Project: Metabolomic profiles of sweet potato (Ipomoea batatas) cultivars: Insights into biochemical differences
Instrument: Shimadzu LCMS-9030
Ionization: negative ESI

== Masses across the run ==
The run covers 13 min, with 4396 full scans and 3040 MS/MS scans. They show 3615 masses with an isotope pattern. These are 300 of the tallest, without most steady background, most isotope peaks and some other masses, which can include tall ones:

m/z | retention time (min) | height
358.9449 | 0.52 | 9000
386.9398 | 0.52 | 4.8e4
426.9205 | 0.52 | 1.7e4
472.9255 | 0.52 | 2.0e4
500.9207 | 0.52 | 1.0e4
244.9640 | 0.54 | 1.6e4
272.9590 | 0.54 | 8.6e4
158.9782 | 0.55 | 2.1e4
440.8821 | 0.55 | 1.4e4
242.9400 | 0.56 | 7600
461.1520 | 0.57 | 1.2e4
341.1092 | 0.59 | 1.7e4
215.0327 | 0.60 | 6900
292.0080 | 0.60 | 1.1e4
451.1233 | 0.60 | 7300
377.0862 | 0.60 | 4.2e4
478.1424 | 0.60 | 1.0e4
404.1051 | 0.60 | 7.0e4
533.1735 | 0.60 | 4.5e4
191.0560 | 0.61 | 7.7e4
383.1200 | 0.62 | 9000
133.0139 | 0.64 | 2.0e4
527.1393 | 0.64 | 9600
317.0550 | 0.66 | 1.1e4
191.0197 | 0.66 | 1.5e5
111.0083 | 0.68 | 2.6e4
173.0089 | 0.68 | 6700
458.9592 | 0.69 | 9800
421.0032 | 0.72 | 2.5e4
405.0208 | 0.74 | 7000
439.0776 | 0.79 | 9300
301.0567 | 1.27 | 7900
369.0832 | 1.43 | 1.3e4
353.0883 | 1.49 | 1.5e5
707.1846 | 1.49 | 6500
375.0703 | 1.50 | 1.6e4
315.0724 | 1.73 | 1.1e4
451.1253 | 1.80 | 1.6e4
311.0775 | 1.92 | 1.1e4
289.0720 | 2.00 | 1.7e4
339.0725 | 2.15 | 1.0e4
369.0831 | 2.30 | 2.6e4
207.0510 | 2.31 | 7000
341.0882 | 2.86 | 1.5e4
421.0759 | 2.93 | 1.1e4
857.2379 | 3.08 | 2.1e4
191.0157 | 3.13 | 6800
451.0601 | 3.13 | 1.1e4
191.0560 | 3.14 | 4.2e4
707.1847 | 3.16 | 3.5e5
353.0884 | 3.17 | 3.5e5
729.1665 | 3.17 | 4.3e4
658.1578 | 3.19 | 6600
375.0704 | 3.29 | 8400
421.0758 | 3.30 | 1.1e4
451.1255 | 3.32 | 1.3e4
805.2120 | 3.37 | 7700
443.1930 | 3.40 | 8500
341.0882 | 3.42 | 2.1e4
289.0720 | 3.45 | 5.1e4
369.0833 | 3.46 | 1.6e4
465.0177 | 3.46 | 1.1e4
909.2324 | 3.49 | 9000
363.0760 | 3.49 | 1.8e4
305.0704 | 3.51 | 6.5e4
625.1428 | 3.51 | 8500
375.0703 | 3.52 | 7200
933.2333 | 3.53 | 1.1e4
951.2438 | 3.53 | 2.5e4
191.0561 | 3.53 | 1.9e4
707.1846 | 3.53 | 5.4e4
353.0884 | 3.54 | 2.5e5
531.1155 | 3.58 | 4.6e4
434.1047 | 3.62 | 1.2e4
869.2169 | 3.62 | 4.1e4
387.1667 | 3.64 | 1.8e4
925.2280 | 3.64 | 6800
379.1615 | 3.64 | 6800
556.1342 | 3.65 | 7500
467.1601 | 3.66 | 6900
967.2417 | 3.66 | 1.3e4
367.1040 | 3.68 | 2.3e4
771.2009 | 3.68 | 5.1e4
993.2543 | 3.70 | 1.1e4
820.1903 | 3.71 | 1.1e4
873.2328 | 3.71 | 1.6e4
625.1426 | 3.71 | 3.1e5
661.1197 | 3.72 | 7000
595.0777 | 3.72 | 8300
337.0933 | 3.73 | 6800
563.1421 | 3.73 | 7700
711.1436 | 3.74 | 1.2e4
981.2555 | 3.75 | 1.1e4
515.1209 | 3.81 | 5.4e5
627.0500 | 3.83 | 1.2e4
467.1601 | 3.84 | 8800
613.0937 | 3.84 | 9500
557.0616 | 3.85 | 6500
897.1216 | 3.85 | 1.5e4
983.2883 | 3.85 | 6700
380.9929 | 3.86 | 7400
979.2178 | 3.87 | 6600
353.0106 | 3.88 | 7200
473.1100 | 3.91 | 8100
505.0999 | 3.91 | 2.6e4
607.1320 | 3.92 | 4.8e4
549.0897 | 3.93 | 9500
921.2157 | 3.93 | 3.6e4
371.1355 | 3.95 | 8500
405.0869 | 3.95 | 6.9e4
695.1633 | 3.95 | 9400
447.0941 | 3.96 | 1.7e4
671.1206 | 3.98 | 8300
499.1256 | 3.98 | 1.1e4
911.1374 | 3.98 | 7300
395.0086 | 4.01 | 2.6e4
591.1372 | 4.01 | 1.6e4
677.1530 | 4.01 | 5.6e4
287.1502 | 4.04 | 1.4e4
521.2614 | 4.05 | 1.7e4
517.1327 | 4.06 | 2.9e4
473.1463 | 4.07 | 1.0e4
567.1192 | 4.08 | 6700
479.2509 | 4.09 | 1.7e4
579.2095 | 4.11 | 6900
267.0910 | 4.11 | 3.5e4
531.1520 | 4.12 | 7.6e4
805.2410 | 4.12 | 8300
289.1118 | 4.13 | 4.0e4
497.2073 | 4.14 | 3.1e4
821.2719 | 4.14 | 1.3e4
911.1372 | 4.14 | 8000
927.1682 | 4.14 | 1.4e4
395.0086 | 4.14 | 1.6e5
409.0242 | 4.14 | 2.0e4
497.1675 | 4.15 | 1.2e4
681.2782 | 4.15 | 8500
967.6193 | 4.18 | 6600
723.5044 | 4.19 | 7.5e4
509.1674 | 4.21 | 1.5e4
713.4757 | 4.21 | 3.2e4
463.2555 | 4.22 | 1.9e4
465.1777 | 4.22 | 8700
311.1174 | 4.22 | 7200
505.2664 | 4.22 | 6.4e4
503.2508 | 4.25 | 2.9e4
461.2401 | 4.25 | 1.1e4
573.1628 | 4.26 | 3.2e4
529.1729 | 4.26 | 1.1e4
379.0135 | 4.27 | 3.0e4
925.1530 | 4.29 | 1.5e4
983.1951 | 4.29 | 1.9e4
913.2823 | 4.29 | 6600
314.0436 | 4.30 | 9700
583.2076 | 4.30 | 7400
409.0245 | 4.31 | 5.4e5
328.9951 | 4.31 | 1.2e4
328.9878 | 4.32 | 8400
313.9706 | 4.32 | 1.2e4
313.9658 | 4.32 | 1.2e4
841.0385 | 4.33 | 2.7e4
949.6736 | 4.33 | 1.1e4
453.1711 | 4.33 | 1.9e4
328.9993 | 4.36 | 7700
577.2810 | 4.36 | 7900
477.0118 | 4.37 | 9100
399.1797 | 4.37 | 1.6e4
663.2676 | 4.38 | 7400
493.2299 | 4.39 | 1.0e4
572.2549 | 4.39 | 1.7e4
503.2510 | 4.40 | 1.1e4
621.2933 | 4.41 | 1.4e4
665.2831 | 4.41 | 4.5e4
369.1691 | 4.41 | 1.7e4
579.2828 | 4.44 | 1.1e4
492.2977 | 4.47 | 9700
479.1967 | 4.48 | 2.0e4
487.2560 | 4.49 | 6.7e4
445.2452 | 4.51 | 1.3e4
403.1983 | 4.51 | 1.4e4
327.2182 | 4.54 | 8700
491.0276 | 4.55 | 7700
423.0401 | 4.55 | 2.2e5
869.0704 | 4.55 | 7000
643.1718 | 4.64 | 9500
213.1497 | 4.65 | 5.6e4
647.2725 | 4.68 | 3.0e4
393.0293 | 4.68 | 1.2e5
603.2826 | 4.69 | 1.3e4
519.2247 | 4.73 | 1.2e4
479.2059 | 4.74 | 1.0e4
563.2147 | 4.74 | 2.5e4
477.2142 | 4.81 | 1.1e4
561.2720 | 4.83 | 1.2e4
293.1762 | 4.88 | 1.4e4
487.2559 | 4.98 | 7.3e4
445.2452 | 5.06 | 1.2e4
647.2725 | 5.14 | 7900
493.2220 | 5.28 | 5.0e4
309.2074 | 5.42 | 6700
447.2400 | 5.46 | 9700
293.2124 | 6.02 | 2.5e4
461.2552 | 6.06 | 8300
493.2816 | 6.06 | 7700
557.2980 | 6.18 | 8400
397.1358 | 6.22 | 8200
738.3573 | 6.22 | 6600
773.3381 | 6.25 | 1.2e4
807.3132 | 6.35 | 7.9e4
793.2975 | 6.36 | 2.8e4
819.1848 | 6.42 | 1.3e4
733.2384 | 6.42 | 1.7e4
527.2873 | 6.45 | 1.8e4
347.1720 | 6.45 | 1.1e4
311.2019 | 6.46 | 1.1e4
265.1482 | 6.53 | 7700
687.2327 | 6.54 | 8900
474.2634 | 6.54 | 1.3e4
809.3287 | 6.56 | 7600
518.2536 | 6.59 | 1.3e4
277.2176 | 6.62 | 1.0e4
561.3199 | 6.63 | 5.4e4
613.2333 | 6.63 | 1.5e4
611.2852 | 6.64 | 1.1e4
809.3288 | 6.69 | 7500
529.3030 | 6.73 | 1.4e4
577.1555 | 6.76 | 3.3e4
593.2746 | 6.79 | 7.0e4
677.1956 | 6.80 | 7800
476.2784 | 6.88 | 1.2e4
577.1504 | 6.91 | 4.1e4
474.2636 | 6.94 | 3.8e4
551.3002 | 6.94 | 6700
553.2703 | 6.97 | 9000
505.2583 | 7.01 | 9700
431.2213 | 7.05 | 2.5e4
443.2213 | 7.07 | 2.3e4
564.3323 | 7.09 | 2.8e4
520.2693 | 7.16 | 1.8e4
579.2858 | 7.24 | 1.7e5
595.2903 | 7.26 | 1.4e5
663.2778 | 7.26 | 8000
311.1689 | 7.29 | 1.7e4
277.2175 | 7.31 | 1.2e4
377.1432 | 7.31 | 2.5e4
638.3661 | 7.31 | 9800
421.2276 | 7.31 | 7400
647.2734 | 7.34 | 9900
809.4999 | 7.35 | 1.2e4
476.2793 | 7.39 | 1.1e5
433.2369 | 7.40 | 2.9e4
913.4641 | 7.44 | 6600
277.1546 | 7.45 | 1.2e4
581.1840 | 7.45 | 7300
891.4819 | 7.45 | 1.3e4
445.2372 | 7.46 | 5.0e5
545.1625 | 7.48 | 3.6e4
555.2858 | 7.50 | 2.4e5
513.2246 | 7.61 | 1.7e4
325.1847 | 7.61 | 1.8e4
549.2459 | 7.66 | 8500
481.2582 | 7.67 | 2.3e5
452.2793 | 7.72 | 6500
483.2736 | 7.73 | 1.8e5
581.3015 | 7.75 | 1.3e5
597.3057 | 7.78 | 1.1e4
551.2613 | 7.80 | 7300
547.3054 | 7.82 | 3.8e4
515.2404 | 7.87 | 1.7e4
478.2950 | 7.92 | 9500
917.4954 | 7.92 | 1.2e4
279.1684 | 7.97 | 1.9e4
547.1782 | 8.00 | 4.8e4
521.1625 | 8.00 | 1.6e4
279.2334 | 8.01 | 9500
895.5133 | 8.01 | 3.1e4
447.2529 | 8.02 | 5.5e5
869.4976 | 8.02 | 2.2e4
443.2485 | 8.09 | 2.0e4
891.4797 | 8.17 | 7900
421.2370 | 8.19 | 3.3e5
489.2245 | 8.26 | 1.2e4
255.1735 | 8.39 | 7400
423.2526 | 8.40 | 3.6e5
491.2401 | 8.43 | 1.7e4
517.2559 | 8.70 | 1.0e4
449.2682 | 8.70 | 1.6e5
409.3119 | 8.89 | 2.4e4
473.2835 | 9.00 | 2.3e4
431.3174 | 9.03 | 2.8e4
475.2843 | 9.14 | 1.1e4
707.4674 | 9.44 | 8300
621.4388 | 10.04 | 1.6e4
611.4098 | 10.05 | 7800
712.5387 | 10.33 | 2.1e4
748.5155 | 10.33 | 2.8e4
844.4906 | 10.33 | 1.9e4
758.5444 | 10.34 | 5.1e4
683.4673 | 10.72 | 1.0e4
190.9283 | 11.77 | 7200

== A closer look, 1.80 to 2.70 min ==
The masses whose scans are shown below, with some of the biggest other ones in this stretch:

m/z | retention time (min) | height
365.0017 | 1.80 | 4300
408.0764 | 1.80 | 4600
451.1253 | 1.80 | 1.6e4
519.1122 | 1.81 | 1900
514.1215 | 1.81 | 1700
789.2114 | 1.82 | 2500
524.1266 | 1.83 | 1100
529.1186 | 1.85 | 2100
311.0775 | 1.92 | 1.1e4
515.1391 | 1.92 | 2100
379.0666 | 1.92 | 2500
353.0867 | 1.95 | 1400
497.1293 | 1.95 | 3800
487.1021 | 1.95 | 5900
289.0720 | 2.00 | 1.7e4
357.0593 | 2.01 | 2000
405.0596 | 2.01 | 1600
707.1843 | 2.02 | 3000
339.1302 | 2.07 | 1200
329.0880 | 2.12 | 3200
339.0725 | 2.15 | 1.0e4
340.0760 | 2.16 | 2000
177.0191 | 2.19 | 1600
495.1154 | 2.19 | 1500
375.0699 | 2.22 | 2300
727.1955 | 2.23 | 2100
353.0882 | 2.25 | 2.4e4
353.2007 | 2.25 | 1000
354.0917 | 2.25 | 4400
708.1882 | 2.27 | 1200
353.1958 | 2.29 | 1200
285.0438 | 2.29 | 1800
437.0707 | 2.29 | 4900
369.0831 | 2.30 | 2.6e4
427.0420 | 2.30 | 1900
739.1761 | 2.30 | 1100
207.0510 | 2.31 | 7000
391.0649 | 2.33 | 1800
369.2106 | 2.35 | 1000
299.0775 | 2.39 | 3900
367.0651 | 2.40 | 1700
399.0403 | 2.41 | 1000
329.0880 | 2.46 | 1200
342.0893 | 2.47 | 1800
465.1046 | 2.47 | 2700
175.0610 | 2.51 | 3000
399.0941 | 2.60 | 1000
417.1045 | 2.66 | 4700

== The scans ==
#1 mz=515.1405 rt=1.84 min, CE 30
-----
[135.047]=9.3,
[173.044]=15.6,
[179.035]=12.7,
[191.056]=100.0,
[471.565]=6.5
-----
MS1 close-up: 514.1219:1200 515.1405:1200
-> Tentative composition C22H27O14-. Estimated probability 0.84.
Possible structures for C22H28O14 [M-H]- (probability): O=C(C=Cc1ccc(OC2OC(CO)C(O)C(O)C2O)c(O)c1)OC1CC(O)(C(=O)O)CC(O)C1O, p=0.13 | O=C(C=Cc1ccc(O)c(OC2OC(CO)C(O)C(O)C2O)c1)OC1C(O)CC(O)(C(=O)O)CC1O, p=0.05 | not listed, p=0.82
Assigned peaks: 179.035: C9H7O4- | 191.056: C7H11O6-

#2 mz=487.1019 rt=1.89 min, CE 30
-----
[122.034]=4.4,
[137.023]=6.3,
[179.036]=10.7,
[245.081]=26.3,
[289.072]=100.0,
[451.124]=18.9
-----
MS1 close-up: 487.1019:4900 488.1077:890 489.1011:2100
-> C21H24ClO11-; most likely C21H24O11 as [M+Cl]-. No structure assigned. Estimated probability 0.80.
Assigned peaks: 245.081: C14H13O4- | 289.072: C15H13O6- | 451.124: C21H23O11-

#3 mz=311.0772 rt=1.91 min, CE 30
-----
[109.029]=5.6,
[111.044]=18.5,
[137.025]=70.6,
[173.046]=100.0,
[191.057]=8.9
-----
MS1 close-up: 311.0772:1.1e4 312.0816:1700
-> Composition C14H15O8-; not identified further. Estimated probability 1.00. Class: Organooxygen compounds.
Assigned peaks: 109.029: C6H5O2- | 137.025: C7H5O3- | 173.046: C7H9O5-

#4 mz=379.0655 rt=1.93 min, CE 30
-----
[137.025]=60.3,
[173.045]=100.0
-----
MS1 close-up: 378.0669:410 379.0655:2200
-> C15H16NaO10-; most likely C14H16O8 as [M-H+HCOONa]-. No structure assigned. Another ion of the same compound would help confirm this. Estimated probability 0.86.
Assigned peaks: 137.025: C7H5O3- | 173.045: C7H9O5-

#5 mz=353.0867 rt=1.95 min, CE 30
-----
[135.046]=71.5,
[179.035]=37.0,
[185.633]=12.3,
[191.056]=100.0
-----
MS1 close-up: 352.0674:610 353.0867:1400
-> Likely Chlorogenic Acid, O=C(C=Cc1ccc(O)c(O)c1)OC1CC(O)(C(=O)O)CC(O)C1O (C16H18O9, [M-H]-). Estimated probability 0.86. Class: Cinnamic acids and derivatives.
Possible structures for C16H18O9 [M-H]- (probability): Chlorogenic Acid, O=C(C=Cc1ccc(O)c(O)c1)OC1CC(O)(C(=O)O)CC(O)C1O, p=0.86 | Cryptochlorogenic acid, O=C(C=Cc1ccc(O)c(O)c1)OC1C(O)CC(O)(C(=O)O)CC1O, p=0.04 | not listed, p=0.10
Assigned peaks: 135.046: C8H7O2- (*C=Cc1ccc(O)c(O)c1) | 179.035: C9H7O4- caffeate | 191.056: C7H11O6- quinate

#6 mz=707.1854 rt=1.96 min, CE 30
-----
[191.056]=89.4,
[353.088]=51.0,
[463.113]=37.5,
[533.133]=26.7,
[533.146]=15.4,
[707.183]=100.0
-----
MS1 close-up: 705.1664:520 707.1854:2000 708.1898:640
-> Tentative composition C32H35O18-. Estimated probability 0.69.
Assigned peaks: 191.056: C7H11O6- | 353.088: C16H17O9- | 533.146: C29H25O10- | 707.183: C32H35O18- precursor

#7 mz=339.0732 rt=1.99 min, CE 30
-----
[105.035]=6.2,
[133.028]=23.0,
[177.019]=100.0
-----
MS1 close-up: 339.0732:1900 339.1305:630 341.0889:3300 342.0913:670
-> [M-H]- of C15H16O9; a weak lead is Esculin, O=c1ccc2cc(OC3OC(CO)C(O)C(O)C3O)c(O)cc2o1 or something close to it. Estimated probability 0.52. Class: Coumarins and derivatives.
Assigned peaks: 105.035: C7H5O- | 177.019: C9H5O4-

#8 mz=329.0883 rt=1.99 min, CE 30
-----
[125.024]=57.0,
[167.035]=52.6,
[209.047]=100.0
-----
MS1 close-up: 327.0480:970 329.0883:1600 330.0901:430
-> Composition C14H17O9-; not identified further. Estimated probability 0.98. Class: Organooxygen compounds.
Assigned peaks: 125.024: C6H5O3- | 167.035: C8H7O4-

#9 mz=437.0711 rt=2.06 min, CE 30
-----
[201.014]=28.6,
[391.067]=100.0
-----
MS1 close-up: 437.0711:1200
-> Tentative composition C17H18NaO12-. Another ion of the same compound would help confirm this.

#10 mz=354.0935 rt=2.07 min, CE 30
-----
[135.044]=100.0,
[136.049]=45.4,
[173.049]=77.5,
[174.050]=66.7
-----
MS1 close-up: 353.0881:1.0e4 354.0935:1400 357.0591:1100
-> Tentative composition C16H17O9-. The selected precursor is its M+1 isotope peak.

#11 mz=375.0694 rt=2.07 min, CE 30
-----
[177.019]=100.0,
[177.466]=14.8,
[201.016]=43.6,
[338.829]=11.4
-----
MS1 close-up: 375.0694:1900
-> [M+Na-2H]- of C16H18O9; a weak lead is Cryptochlorogenic acid, O=C(C=Cc1ccc(O)c(O)c1)OC1C(O)CC(O)(C(=O)O)CC1O or something close to it. Another ion of the same compound would help confirm this. Estimated probability 0.63.
Assigned peaks: 177.019: C9H5O4- | 201.016: C9H6NaO4-

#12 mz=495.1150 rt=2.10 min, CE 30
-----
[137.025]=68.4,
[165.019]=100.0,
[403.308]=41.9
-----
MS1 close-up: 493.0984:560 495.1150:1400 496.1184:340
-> Composition C22H23O13-; not identified further. Estimated probability 0.92.
Assigned peaks: 137.025: C7H5O3- | 165.019: C8H5O4-

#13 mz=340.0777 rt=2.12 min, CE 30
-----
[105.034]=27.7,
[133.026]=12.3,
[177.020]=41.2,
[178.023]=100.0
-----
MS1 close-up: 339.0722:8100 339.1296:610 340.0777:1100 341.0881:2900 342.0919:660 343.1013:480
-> Tentative composition C15H15O9-. The selected precursor is its M+1 isotope peak.

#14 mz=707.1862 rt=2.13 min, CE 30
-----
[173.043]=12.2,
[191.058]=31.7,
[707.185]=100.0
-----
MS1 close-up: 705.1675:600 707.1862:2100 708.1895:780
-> Tentative composition C32H35O18-. A better scan would help confirm this.

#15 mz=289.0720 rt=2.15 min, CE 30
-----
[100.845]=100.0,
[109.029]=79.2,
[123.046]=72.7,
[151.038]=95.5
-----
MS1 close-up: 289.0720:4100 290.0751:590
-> Composition C15H13O6-; not identified further. Some main peaks are unassigned, so the spectrum may be mixed.

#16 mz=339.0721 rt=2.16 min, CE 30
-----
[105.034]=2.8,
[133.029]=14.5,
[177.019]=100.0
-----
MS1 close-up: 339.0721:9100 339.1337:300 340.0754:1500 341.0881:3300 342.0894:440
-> [M-H]- of C15H16O9; a weak lead is Esculin, O=c1ccc2cc(OC3OC(CO)C(O)C(O)C3O)c(O)cc2o1 or something close to it. Estimated probability 0.52. Class: Coumarins and derivatives.
Assigned peaks: 133.029: C8H5O2- | 177.019: C9H5O4-

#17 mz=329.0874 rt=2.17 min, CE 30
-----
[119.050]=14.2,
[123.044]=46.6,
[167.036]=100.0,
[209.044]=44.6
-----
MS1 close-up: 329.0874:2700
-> Composition C14H17O9-; not identified further. A better scan would help confirm this.

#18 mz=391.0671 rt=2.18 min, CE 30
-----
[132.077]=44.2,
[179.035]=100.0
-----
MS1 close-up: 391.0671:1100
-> C16H16NaO10-; most likely C16H18O10 as [M+Na-2H]-. No structure assigned. Another ion of the same compound would help confirm this. Estimated probability 0.77.
Assigned peaks: 179.035: C9H7O4-

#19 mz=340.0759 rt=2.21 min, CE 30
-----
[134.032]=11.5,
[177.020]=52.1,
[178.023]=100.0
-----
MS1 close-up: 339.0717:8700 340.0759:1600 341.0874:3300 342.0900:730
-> Composition C15H15O9-; not identified further. The selected precursor is its M+1 isotope peak.

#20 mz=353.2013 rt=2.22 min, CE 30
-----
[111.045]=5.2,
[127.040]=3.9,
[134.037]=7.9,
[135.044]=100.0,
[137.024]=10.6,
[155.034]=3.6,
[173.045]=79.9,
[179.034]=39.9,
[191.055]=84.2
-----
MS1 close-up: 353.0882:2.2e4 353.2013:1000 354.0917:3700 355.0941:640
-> Formula candidates: C16H33O6S- 0.41. The spectrum may be mixed.

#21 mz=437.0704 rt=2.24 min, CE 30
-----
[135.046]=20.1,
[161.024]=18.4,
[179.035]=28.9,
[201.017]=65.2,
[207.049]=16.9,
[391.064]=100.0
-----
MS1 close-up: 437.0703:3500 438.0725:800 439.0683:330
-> Elutes with scan 18, and the two masses fit one molecule, C16H18O10, as [M+Na-2H]- there and [M-H+HCOONa]- here. The ion is then C17H18NaO12-.
Assigned peaks: 135.046: C8H7O2- | 161.024: C9H5O3- | 179.035: C9H7O4- | 201.017: C9H6NaO4- | 207.049: C5H12NaO7- | 391.064: C16H16NaO10-

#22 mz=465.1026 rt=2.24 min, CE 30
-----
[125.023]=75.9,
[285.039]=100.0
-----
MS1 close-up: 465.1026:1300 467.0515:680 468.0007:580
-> C21H21O12-; most likely C21H22O12 as [M-H]-. No structure assigned. A better scan would help confirm this. Estimated probability 0.77.
Assigned peaks: 285.039: C15H9O6-

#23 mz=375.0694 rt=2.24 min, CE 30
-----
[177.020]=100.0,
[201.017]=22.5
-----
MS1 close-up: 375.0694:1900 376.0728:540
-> [M+Na-2H]- of C16H18O9; a weak lead is Cryptochlorogenic acid, O=C(C=Cc1ccc(O)c(O)c1)OC1C(O)CC(O)(C(=O)O)CC1O or something close to it. Another ion of the same compound would help confirm this. Estimated probability 0.64.
Assigned peaks: 177.020: C9H5O4- | 201.017: C9H6NaO4-

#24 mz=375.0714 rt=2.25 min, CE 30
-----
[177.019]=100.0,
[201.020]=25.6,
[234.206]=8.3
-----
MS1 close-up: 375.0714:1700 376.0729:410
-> [M+Na-2H]- of C16H18O9; best candidate, uncertain: Cryptochlorogenic acid, O=C(C=Cc1ccc(O)c(O)c1)OC1C(O)CC(O)(C(=O)O)CC1O. Estimated probability 0.51. Class: Organooxygen compounds. Another ion of the same compound would help confirm this.
Assigned peaks: 177.019: C9H5O4-

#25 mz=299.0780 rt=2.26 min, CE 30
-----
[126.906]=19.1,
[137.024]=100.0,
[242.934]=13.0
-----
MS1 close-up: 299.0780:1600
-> C13H15O8-; most likely C13H16O8 as [M-H]-. No structure assigned. Estimated probability 0.96.
Assigned peaks: 137.024: C7H5O3-

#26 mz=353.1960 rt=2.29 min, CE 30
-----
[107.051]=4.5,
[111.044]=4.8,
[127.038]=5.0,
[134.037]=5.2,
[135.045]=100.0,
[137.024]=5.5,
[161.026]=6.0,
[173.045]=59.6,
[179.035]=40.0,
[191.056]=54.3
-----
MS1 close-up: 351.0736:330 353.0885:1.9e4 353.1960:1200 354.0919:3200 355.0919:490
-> Formula candidates: C19H29O6- 0.47. The spectrum may be mixed.

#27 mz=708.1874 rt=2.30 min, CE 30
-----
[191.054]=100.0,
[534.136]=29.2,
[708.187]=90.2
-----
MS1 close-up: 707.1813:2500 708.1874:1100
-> Tentative composition C32H35O18-. The selected precursor is its M+1 isotope peak.

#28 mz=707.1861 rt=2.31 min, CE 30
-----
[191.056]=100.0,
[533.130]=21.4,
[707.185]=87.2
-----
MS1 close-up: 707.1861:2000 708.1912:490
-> Tentative composition C32H35O18-. Estimated probability 0.81.
Possible structures for C32H36O18 [M-H]- (probability): O=C(OC1CC(O)(C(=O)O)CC(O)C1O)C1C(C(=O)OC2CC(O)(C(=O)O)CC(O)C2O)C(c2ccc(O)c(O)c2)C1c1ccc(O)c(O)c1, p=0.13 | not listed, p=0.87
Assigned peaks: 191.056: C7H11O6- | 533.130: C25H25O13- | 707.185: C32H35O18- precursor

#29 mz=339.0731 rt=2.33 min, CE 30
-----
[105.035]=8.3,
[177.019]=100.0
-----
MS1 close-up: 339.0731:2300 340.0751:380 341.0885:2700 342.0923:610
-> [M-H]- of C15H16O9; a weak lead is Esculin, O=c1ccc2cc(OC3OC(CO)C(O)C(O)C3O)c(O)cc2o1 or something close to it. Estimated probability 0.52.
Assigned peaks: 105.035: C7H5O- | 177.019: C9H5O4-

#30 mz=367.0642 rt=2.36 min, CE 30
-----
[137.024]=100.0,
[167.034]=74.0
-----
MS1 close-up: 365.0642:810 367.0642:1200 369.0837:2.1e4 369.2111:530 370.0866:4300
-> Comes out with scan 25, and together they fit one molecule, C13H16O8, as [M-H]- there and [M-H+HCOONa]- here. So this ion is probably C14H16NaO10-.
Assigned peaks: 137.024: C7H5O3- | 167.034: C8H7O4-

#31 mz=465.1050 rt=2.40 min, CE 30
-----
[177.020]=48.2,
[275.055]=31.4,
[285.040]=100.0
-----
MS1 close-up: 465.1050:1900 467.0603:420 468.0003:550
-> [M-H]- of C21H22O12; a weak lead is Taxifolin 7-glucoside, O=C1c2c(O)cc(OC3OC(CO)C(O)C(O)C3O)cc2OC(c2ccc(O)c(O)c2)C1O or something close to it. Estimated probability 0.53. Class: Flavonoids.
Possible structures for C21H22O12 [M-H]- (probability): Taxifolin 7-glucoside, O=C1c2c(O)cc(OC3OC(CO)C(O)C(O)C3O)cc2OC(c2ccc(O)c(O)c2)C1O, p=0.12 | Helicioside B, O=C1c2c(OC3OC(CO)C(O)C(O)C3O)cc(O)cc2OC(c2ccc(O)c(O)c2)C1O, p=0.07 | O=C1c2c(OC3OC(CO)C(O)C(O)C3O)cc(O)cc2OC1(O)Cc1ccc(O)c(O)c1, p=0.05 | not listed, p=0.76
Assigned peaks: 177.020: C9H5O4- | 275.055: C14H11O6- | 285.040: C15H9O6-

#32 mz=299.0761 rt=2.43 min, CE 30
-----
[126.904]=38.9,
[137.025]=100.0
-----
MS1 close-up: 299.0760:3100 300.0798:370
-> C13H15O8-; most likely C13H16O8 as [M-H]-. No structure assigned. Estimated probability 0.95.
Assigned peaks: 137.025: C7H5O3-

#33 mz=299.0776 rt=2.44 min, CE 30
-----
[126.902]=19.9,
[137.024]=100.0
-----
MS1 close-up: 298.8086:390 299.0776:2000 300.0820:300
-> C13H15O8-; most likely C13H16O8 as [M-H]-. No structure assigned. Estimated probability 0.97.
Assigned peaks: 137.024: C7H5O3-

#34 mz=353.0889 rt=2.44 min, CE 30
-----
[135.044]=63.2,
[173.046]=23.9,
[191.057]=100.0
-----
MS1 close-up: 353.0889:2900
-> Composition C16H17O9-; not identified further.

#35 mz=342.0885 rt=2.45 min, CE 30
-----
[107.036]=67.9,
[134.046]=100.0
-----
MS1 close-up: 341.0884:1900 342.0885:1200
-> Likely 5'-methylthioadenosine, CSCC1OC(n2cnc3c(N)ncnc32)C(O)C1O or a close isomer (C11H15N5O3S, [M+HCOO]-). Estimated probability 0.75.
Possible structures for C11H15N5O3S [M+HCOO]- (probability): 5'-methylthioadenosine, CSCC1OC(n2cnc3c(N)ncnc32)C(O)C1O, p=0.14 | not listed, p=0.86
Assigned peaks: 107.036: C4H3N4-

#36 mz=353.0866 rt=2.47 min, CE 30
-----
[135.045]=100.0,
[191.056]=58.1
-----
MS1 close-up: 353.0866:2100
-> [M-H]- of C16H18O9: Chlorogenic Acid, O=C(C=Cc1ccc(O)c(O)c1)OC1CC(O)(C(=O)O)CC(O)C1O, or an isomer much like it. Estimated probability 0.94.
Possible structures for C16H18O9 [M-H]- (probability): Chlorogenic Acid, O=C(C=Cc1ccc(O)c(O)c1)OC1CC(O)(C(=O)O)CC(O)C1O, p=0.46 | Cryptochlorogenic acid, O=C(C=Cc1ccc(O)c(O)c1)OC1C(O)CC(O)(C(=O)O)CC1O, p=0.12 | not listed, p=0.42
Assigned peaks: 135.045: C8H7O2- | 191.056: C7H11O6-

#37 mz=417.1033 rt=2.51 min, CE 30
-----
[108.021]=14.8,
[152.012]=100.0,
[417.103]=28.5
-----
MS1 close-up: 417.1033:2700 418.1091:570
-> [M-H]- of C17H22O12; a weak lead is O=C(O)c1cc(OC2OCC(O)C(O)C2OC2OCC(O)(CO)C2O)ccc1O or something close to it. Estimated probability 0.52.
Possible structures for C17H22O12 [M-H]- (probability): O=C(O)c1cc(OC2OCC(O)C(O)C2OC2OCC(O)(CO)C2O)ccc1O, p=0.30 | not listed, p=0.70
Assigned peaks: 108.021: C6H4O2-• | 152.012: C7H4O4-• | 417.103: C17H21O12- precursor

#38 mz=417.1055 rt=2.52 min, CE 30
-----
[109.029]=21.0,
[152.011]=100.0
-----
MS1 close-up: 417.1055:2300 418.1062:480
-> C17H21O12-; most likely C17H22O12 as [M-H]-. No structure assigned. A better scan would help confirm this. Estimated probability 0.75.
Possible structures for C17H22O12 [M-H]- (probability): O=C(O)c1cc(OC2OCC(O)C(O)C2OC2OCC(O)(CO)C2O)ccc1O, p=0.32 | not listed, p=0.68
Assigned peaks: 109.029: C6H5O2- | 152.011: C7H4O4-•

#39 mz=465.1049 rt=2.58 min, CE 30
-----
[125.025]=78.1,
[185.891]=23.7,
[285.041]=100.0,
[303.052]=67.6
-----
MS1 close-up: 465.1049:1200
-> C21H21O12-; most likely C21H22O12 as [M-H]-. No structure assigned. Estimated probability 0.97. Class: Flavonoids.
Assigned peaks: 125.025: C6H5O3- | 285.041: C15H9O6-

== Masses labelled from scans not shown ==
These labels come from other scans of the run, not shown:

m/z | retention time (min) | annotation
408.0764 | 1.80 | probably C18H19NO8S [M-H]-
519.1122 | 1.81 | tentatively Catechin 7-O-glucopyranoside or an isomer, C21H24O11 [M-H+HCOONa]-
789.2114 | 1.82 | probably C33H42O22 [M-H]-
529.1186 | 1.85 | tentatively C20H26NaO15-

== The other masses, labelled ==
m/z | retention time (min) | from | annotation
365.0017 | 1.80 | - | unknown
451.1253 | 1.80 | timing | probably [M-H]- of the molecule that gives 519.1122 (tentatively Catechin 7-O-glucopyranoside or an isomer)
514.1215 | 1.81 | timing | probably [M+NO3]- of the molecule that gives 519.1122 (tentatively Catechin 7-O-glucopyranoside or an isomer)
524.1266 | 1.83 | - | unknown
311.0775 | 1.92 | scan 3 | C14H15O8-
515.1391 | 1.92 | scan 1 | tentatively C22H27O14-
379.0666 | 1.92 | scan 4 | probably C14H16O8 [M-H+HCOONa]-
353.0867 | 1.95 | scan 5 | likely Chlorogenic Acid, C16H18O9 [M-H]-
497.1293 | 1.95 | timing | probably [M+HCOO]- of the molecule that gives 487.1021 (C21H24O11)
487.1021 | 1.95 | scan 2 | probably C21H24O11 [M+Cl]-
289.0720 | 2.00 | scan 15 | probably C15H13O6- (the spectrum may be mixed)
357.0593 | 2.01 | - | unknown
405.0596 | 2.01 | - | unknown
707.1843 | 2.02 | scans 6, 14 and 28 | tentatively C32H35O18-
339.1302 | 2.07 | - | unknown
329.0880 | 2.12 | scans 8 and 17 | C14H17O9-
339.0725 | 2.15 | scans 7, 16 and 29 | tentatively Esculin or an isomer, C15H16O9 [M-H]-
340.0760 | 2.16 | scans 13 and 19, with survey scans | probably an isotope peak of 339.0725
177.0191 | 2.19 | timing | probably an in-source fragment of the molecule that gives 339.0725 (tentatively Esculin or an isomer)
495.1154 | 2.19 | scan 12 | C22H23O13-
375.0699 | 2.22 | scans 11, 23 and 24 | tentatively Cryptochlorogenic acid or an isomer, C16H18O9 [M+Na-2H]-
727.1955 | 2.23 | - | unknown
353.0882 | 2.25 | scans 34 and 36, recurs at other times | Chlorogenic Acid or an isomer, C16H18O9 [M-H]- (perhaps background, or a peak's tail)
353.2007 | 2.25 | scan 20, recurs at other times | unknown (perhaps background, or a peak's tail)
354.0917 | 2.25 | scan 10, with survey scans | probably an isotope peak of 353.0882
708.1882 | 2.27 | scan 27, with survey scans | probably an isotope peak of 707.1843
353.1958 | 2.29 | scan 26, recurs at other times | unknown (perhaps background, or a peak's tail)
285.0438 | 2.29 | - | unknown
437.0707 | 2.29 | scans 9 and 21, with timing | probably [M-H+HCOONa]- of the molecule that gives 391.0649 (C16H18O10)
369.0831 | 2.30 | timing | probably [M-H]- of the molecule that gives 391.0649 (C16H18O10)
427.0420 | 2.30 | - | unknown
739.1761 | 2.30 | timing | probably [2M-H]- of the molecule that gives 391.0649 (C16H18O10)
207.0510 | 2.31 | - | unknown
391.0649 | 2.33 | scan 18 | probably C16H18O10 [M+Na-2H]-
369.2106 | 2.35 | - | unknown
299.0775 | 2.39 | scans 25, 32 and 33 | probably C13H16O8 [M-H]-
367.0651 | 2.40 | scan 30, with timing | probably [M-H+HCOONa]- of the molecule that gives 299.0775 (C13H16O8)
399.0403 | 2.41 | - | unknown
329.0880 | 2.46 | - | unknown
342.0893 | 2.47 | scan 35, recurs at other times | likely 5'-methylthioadenosine or an isomer, C11H15N5O3S [M+HCOO]- (perhaps background, or a peak's tail)
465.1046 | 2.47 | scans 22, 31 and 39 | tentatively Taxifolin 7-glucoside or an isomer, C21H22O12 [M-H]-
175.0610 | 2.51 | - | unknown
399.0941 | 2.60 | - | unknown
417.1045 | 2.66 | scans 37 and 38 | tentatively O=C(O)c1cc(OC2OCC(O)C(O)C2OC2OCC(O)(CO)C2O)ccc1O or an isomer, C17H22O12 [M-H]-

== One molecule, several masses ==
- At 1.81 min, 3 masses probably come from one molecule, tentatively Catechin 7-O-glucopyranoside or an isomer (C21H24O11): 519.1122 [M-H+HCOONa]-, 451.1253 [M-H]- and 514.1215 [M+NO3]-.
- At 1.95 min, 2 masses probably come from one molecule, C21H24O11: 487.1021 [M+Cl]- and 497.1293 [M+HCOO]-.
- At 2.15 min, 2 masses probably come from one molecule, tentatively Esculin or an isomer (C15H16O9): 339.0725 [M-H]- and 177.0191 fragment.
- At 2.33 min, 4 masses probably come from one molecule, C16H18O10: 391.0649 [M+Na-2H]-, 369.0831 [M-H]-, 437.0707 [M-H+HCOONa]- and 739.1761 [2M-H]-.
- At 2.39 min, 2 masses probably come from one molecule, C13H16O8: 299.0775 [M-H]- and 367.0651 [M-H+HCOONa]-.